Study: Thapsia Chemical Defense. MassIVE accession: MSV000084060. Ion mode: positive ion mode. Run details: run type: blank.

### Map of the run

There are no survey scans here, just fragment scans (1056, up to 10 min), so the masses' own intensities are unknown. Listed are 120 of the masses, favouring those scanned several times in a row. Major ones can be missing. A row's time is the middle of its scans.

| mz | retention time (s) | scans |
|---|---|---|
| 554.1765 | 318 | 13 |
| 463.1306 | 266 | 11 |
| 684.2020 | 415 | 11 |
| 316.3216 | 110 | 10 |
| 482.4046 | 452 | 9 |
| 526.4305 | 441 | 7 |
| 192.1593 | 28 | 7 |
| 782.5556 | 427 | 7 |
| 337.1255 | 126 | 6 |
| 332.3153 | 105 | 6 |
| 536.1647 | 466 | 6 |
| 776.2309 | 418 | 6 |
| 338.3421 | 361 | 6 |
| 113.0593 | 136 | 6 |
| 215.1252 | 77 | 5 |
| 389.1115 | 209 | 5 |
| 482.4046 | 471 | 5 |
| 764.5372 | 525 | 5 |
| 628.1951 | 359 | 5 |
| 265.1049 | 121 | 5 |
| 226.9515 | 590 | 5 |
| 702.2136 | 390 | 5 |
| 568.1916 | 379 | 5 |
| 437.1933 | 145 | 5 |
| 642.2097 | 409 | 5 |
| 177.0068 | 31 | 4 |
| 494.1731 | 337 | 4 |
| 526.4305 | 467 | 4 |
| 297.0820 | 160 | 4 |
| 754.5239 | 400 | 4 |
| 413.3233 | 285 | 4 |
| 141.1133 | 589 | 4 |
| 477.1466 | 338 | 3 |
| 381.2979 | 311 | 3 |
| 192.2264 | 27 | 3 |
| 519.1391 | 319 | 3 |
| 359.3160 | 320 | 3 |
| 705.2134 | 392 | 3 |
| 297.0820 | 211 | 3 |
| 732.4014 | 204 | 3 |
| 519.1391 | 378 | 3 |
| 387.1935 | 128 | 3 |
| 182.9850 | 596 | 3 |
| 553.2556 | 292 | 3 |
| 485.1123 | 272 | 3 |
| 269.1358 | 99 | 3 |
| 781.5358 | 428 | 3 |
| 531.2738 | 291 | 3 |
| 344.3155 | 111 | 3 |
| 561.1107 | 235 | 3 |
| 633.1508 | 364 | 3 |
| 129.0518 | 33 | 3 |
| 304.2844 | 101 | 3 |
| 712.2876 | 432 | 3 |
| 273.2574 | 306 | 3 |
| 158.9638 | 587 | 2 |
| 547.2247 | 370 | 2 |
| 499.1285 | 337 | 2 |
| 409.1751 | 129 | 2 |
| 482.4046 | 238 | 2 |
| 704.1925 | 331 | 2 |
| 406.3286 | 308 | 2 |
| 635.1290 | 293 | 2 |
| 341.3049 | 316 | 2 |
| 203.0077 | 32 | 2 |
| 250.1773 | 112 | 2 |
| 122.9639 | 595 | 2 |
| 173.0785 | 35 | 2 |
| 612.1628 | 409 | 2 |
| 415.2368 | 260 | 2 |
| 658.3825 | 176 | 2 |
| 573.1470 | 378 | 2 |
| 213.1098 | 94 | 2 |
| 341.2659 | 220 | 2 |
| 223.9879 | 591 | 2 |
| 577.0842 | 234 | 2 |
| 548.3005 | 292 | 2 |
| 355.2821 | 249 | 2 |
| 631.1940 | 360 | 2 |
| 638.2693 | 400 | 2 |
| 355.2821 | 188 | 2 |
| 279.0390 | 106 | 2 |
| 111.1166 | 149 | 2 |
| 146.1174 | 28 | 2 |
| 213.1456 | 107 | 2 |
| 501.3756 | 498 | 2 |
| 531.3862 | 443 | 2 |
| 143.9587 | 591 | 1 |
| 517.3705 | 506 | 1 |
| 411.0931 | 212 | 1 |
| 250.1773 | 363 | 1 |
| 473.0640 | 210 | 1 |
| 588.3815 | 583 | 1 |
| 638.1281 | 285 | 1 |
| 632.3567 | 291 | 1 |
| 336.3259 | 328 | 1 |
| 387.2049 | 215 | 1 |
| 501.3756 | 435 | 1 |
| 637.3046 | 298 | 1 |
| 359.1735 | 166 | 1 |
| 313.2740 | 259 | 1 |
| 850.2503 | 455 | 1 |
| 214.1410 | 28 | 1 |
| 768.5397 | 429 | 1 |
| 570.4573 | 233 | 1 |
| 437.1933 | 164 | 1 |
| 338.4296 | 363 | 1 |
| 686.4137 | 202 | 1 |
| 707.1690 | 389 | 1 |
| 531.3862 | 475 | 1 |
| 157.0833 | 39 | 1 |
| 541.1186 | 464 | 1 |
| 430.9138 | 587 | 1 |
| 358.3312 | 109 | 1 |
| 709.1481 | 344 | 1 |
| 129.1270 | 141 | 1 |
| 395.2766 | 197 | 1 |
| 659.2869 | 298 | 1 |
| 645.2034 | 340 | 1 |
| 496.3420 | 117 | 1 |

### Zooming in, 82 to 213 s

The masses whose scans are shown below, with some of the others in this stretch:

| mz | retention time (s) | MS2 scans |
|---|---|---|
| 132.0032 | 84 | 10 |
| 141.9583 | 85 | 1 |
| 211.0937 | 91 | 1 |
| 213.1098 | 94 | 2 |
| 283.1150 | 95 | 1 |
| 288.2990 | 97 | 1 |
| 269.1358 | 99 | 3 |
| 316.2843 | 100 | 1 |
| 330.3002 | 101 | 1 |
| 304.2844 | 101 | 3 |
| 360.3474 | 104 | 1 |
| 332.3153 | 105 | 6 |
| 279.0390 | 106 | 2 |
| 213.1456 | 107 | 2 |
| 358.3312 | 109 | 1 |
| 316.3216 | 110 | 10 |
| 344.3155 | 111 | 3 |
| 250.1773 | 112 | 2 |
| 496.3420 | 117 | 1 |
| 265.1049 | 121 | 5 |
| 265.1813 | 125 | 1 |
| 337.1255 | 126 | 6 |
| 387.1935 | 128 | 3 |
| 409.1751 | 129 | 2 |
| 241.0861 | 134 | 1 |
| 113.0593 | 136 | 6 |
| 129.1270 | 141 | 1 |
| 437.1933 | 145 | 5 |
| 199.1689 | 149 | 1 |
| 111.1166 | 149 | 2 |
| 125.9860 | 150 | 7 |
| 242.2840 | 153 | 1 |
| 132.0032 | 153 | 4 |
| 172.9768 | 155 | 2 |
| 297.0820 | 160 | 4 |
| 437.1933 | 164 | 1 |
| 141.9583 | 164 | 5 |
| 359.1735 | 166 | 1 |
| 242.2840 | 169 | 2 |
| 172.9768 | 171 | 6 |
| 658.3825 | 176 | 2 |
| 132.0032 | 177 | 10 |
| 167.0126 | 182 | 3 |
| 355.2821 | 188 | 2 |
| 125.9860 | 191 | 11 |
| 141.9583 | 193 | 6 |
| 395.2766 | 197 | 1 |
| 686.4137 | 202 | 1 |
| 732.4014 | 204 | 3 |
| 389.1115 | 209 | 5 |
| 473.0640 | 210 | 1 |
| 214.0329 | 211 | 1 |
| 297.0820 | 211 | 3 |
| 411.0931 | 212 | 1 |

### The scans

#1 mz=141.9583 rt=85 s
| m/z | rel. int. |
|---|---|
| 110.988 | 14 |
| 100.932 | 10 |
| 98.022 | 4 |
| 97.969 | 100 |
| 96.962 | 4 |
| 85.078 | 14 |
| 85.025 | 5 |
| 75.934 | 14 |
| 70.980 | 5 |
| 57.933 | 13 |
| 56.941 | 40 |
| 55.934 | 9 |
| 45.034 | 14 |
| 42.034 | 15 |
Reads as inorganic or metal-containing ion.

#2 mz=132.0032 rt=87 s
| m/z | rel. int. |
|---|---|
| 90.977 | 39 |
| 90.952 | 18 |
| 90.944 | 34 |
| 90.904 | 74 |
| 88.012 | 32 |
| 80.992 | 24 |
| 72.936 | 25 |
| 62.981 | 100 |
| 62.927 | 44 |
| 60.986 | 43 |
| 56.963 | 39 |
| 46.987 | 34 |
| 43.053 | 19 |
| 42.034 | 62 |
Reads as inorganic or metal-containing ion.

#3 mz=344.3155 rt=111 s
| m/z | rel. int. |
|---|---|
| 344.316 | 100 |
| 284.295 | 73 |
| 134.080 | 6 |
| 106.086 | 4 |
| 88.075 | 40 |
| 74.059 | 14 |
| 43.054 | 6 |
Likely formula C20H41NO3 ([M+H]+, ion C20H42NO3+).
Peaks: m/z 43.054 C3H7+; m/z 74.059 C3H8NO+; m/z 88.075 C4H10NO+; m/z 106.086 C4H12NO2+; m/z 134.080 C5H12NO3+; m/z 284.295 C18H38NO+ (loss of C2H4O2); m/z 344.316 C20H42NO3+ (precursor)

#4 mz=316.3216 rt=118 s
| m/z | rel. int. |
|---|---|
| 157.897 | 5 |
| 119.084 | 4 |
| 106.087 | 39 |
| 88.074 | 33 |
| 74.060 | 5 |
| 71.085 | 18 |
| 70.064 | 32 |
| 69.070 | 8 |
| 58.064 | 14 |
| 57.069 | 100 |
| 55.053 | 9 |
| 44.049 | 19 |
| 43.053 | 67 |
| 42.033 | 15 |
Likely formula C19H41NO2 ([M+H]+, ion C19H42NO2+).
Candidates for C19H41NO2 [M+H]+, with the chance of each: 2-[2-hydroxyethyl(pentadecyl)amino]ethanol, CCCCCCCCCCCCCCCN(CCO)CCO 0.44; 2-[2-hydroxyethyl(13-methyltetradecyl)amino]ethanol, CC(C)CCCCCCCCCCCCN(CCO)CCO 0.04; none of these 0.52
Peaks: m/z 42.033 C2H4N+; m/z 43.053 C3H7+; m/z 44.049 C2H6N+; m/z 55.053 C4H7+; m/z 57.069 C4H9+; m/z 58.064 C3H8N+; m/z 69.070 C5H9+; m/z 70.064 C4H8N+; m/z 71.085 C5H11+; m/z 74.060 C3H8NO+; m/z 106.087 C4H12NO2+

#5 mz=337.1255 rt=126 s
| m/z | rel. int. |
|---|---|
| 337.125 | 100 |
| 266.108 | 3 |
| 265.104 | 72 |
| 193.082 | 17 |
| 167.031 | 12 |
Likely formula C15H22O7 ([M+Na]+, ion C15H22NaO7+).
Peaks: m/z 167.031 C6H8NaO4+ (loss of C9H14O3); m/z 193.082 C9H14NaO3+ (loss of C6H8O4); m/z 337.125 C15H22NaO7+ (precursor)

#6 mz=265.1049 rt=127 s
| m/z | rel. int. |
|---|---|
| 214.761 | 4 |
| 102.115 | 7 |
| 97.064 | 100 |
Tentative composition C12H18NaO5+. This scan alone may not settle the call.
Peaks: m/z 97.064 C6H9O+ (loss of C6H9NaO4)

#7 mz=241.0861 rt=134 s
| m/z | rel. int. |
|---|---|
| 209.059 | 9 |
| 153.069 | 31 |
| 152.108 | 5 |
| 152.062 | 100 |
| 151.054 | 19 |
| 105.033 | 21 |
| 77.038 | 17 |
Putatively Methyl 2-benzoylbenzoate (C15H12O3, [M+H]+): COC(=O)c1ccccc1C(=O)c1ccccc1 Stereochemistry is not determined.
Peaks: m/z 77.038 C6H5+ phenyl; m/z 105.033 C7H5O+ benzoyl; m/z 151.054 C12H7+ (loss of C3H6O3); m/z 152.062 C12H8+•; m/z 153.069 C12H9+ (loss of C3H4O3); m/z 209.059 C14H9O2+ (loss of CH4O)

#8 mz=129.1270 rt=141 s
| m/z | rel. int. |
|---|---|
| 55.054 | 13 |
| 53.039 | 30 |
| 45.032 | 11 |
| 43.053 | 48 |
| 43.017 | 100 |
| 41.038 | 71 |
Likely formula C8H16O ([M+H]+, ion C8H17O+).
Candidates for C8H16O [M+H]+, with the chance of each: octan-3-one, CCCCCC(=O)CC 0.21; 2-Octanone, CCCCCCC(C)=O 0.09; Octanal, CCCCCCCC=O 0.06; 6-Methylheptan-2-one, CC(=O)CCCC(C)C 0.04; 3-Methylheptan-2-one, CCCCC(C)C(C)=O 0.03; none of these 0.57
Peaks: m/z 41.038 C3H5+ (loss of C5H12O); m/z 43.017 C2H3O+ (loss of C6H14); m/z 43.053 C3H7+ (loss of C5H10O); m/z 53.039 C4H5+; m/z 55.054 C4H7+ (loss of C4H10O)

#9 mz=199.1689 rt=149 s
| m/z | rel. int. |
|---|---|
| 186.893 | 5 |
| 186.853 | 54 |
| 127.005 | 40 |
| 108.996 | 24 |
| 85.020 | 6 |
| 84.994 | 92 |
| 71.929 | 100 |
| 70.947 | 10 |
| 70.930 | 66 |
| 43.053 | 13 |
The ion is C12H23O2+. This scan alone may not settle the call. Some main peaks are unassigned, so the spectrum may be mixed.

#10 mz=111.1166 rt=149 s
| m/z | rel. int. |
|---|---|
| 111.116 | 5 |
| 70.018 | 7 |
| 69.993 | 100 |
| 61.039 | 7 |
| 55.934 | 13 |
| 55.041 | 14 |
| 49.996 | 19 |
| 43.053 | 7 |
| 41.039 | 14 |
The ion is C8H15+. This scan alone may not settle the call. Some main peaks are unassigned, so the spectrum may be mixed.

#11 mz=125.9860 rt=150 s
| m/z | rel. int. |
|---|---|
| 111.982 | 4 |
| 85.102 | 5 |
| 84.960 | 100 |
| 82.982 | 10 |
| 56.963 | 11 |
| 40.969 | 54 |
Reads as inorganic or metal-containing ion.

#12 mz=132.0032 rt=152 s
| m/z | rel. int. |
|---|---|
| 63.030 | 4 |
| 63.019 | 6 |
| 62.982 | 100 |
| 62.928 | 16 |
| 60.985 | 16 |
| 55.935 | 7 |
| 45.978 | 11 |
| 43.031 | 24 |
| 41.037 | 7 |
Reads as inorganic or metal-containing ion.

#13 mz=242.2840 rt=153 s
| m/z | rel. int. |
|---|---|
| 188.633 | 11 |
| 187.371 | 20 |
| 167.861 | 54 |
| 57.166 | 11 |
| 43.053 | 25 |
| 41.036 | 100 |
The ion is C16H36N+. Some main peaks are unassigned, so the spectrum may be mixed.

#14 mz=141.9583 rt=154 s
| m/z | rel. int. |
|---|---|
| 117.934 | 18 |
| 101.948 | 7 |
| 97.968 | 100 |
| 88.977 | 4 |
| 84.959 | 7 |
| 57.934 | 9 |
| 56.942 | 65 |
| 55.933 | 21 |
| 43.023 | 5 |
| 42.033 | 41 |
Reads as inorganic or metal-containing ion.

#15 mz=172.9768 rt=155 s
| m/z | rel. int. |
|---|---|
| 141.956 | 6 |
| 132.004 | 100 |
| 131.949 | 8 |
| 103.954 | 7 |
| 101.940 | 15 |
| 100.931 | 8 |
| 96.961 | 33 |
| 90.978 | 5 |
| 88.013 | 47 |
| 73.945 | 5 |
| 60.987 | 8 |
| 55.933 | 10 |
Reads as inorganic or metal-containing ion. This scan alone may not settle the call.

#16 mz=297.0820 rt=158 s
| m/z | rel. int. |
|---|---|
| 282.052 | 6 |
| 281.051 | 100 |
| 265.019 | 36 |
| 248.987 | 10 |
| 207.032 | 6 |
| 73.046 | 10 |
Reads as siloxane background ion.

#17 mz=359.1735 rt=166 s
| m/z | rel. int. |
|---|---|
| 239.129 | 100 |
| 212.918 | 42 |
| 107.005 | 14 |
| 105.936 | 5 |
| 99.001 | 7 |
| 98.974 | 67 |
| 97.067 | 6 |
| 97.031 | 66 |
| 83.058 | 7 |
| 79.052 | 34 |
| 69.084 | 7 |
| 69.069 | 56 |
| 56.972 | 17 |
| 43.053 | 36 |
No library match. Formula: undetermined. Low-mass fragments fit 69.069 C5H9+, 43.053 C3H7+.

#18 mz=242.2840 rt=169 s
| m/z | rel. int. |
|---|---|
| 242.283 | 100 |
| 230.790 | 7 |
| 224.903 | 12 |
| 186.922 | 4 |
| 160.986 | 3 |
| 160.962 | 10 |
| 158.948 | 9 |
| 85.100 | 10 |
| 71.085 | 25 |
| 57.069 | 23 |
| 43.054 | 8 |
The ion is C16H36N+.
Peaks: m/z 43.054 C3H7+ (loss of C13H29N); m/z 57.069 C4H9+ (loss of C12H27N); m/z 71.085 C5H11+ (loss of C11H25N); m/z 85.100 C6H13+ (loss of C10H23N); m/z 242.283 C16H36N+ (precursor)

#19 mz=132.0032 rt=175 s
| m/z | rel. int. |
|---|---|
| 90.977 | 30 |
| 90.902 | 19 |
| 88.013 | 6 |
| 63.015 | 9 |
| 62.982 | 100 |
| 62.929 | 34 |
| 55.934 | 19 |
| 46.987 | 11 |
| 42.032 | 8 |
Reads as inorganic or metal-containing ion.

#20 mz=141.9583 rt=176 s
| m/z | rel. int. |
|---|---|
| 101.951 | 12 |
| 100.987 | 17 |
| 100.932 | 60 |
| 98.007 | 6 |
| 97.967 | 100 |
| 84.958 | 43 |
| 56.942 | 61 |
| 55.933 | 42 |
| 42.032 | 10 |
Reads as inorganic or metal-containing ion.

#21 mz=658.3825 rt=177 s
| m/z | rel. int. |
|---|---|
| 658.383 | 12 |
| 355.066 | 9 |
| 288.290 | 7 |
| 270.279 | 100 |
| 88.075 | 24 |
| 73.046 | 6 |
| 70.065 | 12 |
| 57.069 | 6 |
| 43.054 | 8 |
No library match. Formula: undetermined. Low-mass fragments fit 88.075 C4H10NO+, 70.065 C4H8N+, 57.069 C4H9+, 43.054 C3H7+.

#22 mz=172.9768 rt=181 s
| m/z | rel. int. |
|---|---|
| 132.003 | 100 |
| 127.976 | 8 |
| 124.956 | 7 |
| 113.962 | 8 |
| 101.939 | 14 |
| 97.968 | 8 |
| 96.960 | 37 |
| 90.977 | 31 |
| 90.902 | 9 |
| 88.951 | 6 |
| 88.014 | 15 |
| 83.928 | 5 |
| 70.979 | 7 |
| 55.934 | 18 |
Reads as inorganic or metal-containing ion. This scan alone may not settle the call.

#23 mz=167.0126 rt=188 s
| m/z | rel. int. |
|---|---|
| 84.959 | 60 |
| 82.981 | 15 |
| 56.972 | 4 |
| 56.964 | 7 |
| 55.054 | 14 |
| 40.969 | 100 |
Reads as inorganic or metal-containing ion.

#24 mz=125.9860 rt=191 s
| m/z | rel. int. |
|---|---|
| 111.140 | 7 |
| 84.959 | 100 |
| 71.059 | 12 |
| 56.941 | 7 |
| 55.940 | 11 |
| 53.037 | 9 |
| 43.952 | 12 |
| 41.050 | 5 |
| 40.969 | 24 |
Reads as inorganic or metal-containing ion.

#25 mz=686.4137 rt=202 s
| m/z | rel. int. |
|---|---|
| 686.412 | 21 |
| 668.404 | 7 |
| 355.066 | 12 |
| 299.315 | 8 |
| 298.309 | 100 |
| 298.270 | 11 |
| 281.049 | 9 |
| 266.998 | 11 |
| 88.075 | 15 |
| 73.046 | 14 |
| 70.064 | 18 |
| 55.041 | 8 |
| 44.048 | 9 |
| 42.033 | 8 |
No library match. Formula: undetermined. Low-mass fragments fit 88.075 C4H10NO+, 70.064 C4H8N+, 42.033 C2H4N+. Possible markers: 70.064 (proline immonium).

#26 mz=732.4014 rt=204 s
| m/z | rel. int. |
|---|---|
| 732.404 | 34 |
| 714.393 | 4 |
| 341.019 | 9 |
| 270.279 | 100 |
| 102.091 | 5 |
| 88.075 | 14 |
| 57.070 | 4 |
Formula C43H50FN7O3 ([M+H]+), rings plus double bonds: 22. No structure assigned.
Peaks: m/z 57.070 C4H9+; m/z 88.075 C4H10NO+; m/z 102.091 C5H12NO+; m/z 270.279 C17H36NO+; m/z 714.393 C43H49FN7O2+ (loss of H2O); m/z 732.404 C43H51FN7O3+ (precursor)

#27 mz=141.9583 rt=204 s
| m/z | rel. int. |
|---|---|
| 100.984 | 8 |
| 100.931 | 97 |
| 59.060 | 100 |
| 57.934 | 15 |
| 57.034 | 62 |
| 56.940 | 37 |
Reads as inorganic or metal-containing ion. This scan alone may not settle the call.

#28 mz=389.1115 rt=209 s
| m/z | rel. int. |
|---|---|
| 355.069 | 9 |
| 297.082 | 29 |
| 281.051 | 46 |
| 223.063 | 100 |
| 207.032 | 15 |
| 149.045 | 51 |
Reads as siloxane background ion.

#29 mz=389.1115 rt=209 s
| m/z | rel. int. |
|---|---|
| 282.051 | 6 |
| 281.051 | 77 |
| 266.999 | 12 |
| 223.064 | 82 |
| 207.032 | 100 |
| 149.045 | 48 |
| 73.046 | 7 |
Reads as siloxane background ion.

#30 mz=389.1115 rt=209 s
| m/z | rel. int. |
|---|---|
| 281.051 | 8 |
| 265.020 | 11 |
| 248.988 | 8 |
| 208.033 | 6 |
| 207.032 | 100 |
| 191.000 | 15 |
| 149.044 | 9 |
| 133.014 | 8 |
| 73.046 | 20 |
Reads as siloxane background ion.

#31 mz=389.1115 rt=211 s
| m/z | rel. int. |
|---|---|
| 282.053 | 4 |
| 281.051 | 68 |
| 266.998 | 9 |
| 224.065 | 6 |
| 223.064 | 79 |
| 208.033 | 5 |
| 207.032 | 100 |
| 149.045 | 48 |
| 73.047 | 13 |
Reads as siloxane background ion.

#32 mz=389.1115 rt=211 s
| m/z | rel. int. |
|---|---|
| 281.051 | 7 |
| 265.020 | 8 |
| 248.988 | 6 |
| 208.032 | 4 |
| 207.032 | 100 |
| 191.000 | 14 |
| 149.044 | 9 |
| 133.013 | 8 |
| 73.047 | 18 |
Reads as siloxane background ion.

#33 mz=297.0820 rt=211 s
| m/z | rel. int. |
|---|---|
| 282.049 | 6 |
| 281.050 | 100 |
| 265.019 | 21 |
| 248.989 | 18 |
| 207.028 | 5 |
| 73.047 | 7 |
Reads as siloxane background ion.

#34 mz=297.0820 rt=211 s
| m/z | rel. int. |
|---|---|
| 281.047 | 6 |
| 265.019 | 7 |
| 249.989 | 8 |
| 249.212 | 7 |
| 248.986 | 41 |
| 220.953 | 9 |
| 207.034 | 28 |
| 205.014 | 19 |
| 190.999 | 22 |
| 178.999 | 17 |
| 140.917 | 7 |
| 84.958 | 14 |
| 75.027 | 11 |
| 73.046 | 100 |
Reads as siloxane background ion.

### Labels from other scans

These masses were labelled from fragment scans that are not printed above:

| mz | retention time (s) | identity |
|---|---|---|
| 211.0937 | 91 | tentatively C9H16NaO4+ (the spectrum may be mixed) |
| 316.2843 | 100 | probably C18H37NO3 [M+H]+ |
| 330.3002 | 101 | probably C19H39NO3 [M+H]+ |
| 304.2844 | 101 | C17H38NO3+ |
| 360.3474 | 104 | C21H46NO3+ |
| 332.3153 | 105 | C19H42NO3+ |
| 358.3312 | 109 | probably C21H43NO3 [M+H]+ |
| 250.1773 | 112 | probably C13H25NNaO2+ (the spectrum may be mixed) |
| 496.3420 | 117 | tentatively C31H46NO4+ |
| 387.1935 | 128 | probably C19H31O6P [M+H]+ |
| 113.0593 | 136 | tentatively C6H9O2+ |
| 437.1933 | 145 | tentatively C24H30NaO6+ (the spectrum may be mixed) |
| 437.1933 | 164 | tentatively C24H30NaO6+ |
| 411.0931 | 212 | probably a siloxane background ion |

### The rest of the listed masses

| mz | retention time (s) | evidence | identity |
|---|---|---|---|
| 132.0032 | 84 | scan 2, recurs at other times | probably an inorganic or metal-containing ion (perhaps background, or a peak's tail) |
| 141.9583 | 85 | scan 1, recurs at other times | probably an inorganic or metal-containing ion (perhaps background, or a peak's tail) |
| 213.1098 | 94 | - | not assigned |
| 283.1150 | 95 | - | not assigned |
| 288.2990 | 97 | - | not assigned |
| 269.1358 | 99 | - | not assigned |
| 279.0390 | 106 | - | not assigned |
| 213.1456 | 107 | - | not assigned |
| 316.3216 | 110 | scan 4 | probably C19H41NO2 [M+H]+ |
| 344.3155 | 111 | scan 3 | probably C20H41NO3 [M+H]+ |
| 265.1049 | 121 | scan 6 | tentatively C12H18NaO5+ |
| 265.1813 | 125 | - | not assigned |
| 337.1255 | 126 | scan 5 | probably C15H22O7 [M+Na]+ |
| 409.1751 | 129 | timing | probably [M+Na]+ of the molecule that gives 387.1935 (C19H31O6P) |
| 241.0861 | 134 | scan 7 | putatively Methyl 2-benzoylbenzoate, C15H12O3 [M+H]+, usually a lab contaminant |
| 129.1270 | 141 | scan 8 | probably C8H16O [M+H]+ |
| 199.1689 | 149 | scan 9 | probably C12H23O2+ (the spectrum may be mixed) |
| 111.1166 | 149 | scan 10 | probably C8H15+ (the spectrum may be mixed) |
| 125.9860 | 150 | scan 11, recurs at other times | probably an inorganic or metal-containing ion (perhaps background, or a peak's tail) |
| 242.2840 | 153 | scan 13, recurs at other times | probably C16H36N+ (the spectrum may be mixed) (perhaps background, or a peak's tail) |
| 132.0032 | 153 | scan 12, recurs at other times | probably an inorganic or metal-containing ion (perhaps background, or a peak's tail) |
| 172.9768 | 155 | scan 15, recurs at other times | probably an inorganic or metal-containing ion (perhaps background, or a peak's tail) |
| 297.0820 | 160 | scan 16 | probably a siloxane background ion |
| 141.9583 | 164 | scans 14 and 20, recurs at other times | probably an inorganic or metal-containing ion (perhaps background, or a peak's tail) |
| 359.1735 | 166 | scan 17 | not assigned |
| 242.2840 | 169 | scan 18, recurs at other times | C16H36N+ (perhaps background, or a peak's tail) |
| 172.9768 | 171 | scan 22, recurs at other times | probably an inorganic or metal-containing ion (perhaps background, or a peak's tail) |
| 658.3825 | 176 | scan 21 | not assigned |
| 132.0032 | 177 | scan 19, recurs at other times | probably an inorganic or metal-containing ion (perhaps background, or a peak's tail) |
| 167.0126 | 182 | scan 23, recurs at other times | probably an inorganic or metal-containing ion (perhaps background, or a peak's tail) |
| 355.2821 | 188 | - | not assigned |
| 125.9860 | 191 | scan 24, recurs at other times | probably an inorganic or metal-containing ion (perhaps background, or a peak's tail) |
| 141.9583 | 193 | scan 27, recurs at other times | probably an inorganic or metal-containing ion (perhaps background, or a peak's tail) |
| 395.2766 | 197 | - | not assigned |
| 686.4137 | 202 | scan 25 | not assigned |
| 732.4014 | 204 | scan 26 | probably C43H50FN7O3 [M+H]+ |
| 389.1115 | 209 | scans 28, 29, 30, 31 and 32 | probably a siloxane background ion |
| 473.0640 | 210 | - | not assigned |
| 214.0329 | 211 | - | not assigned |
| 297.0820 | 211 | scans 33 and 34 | probably a siloxane background ion |

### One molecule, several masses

- At 128 s, 2 masses probably come from one molecule, C19H31O6P: 387.1935 [M+H]+ and 409.1751 [M+Na]+.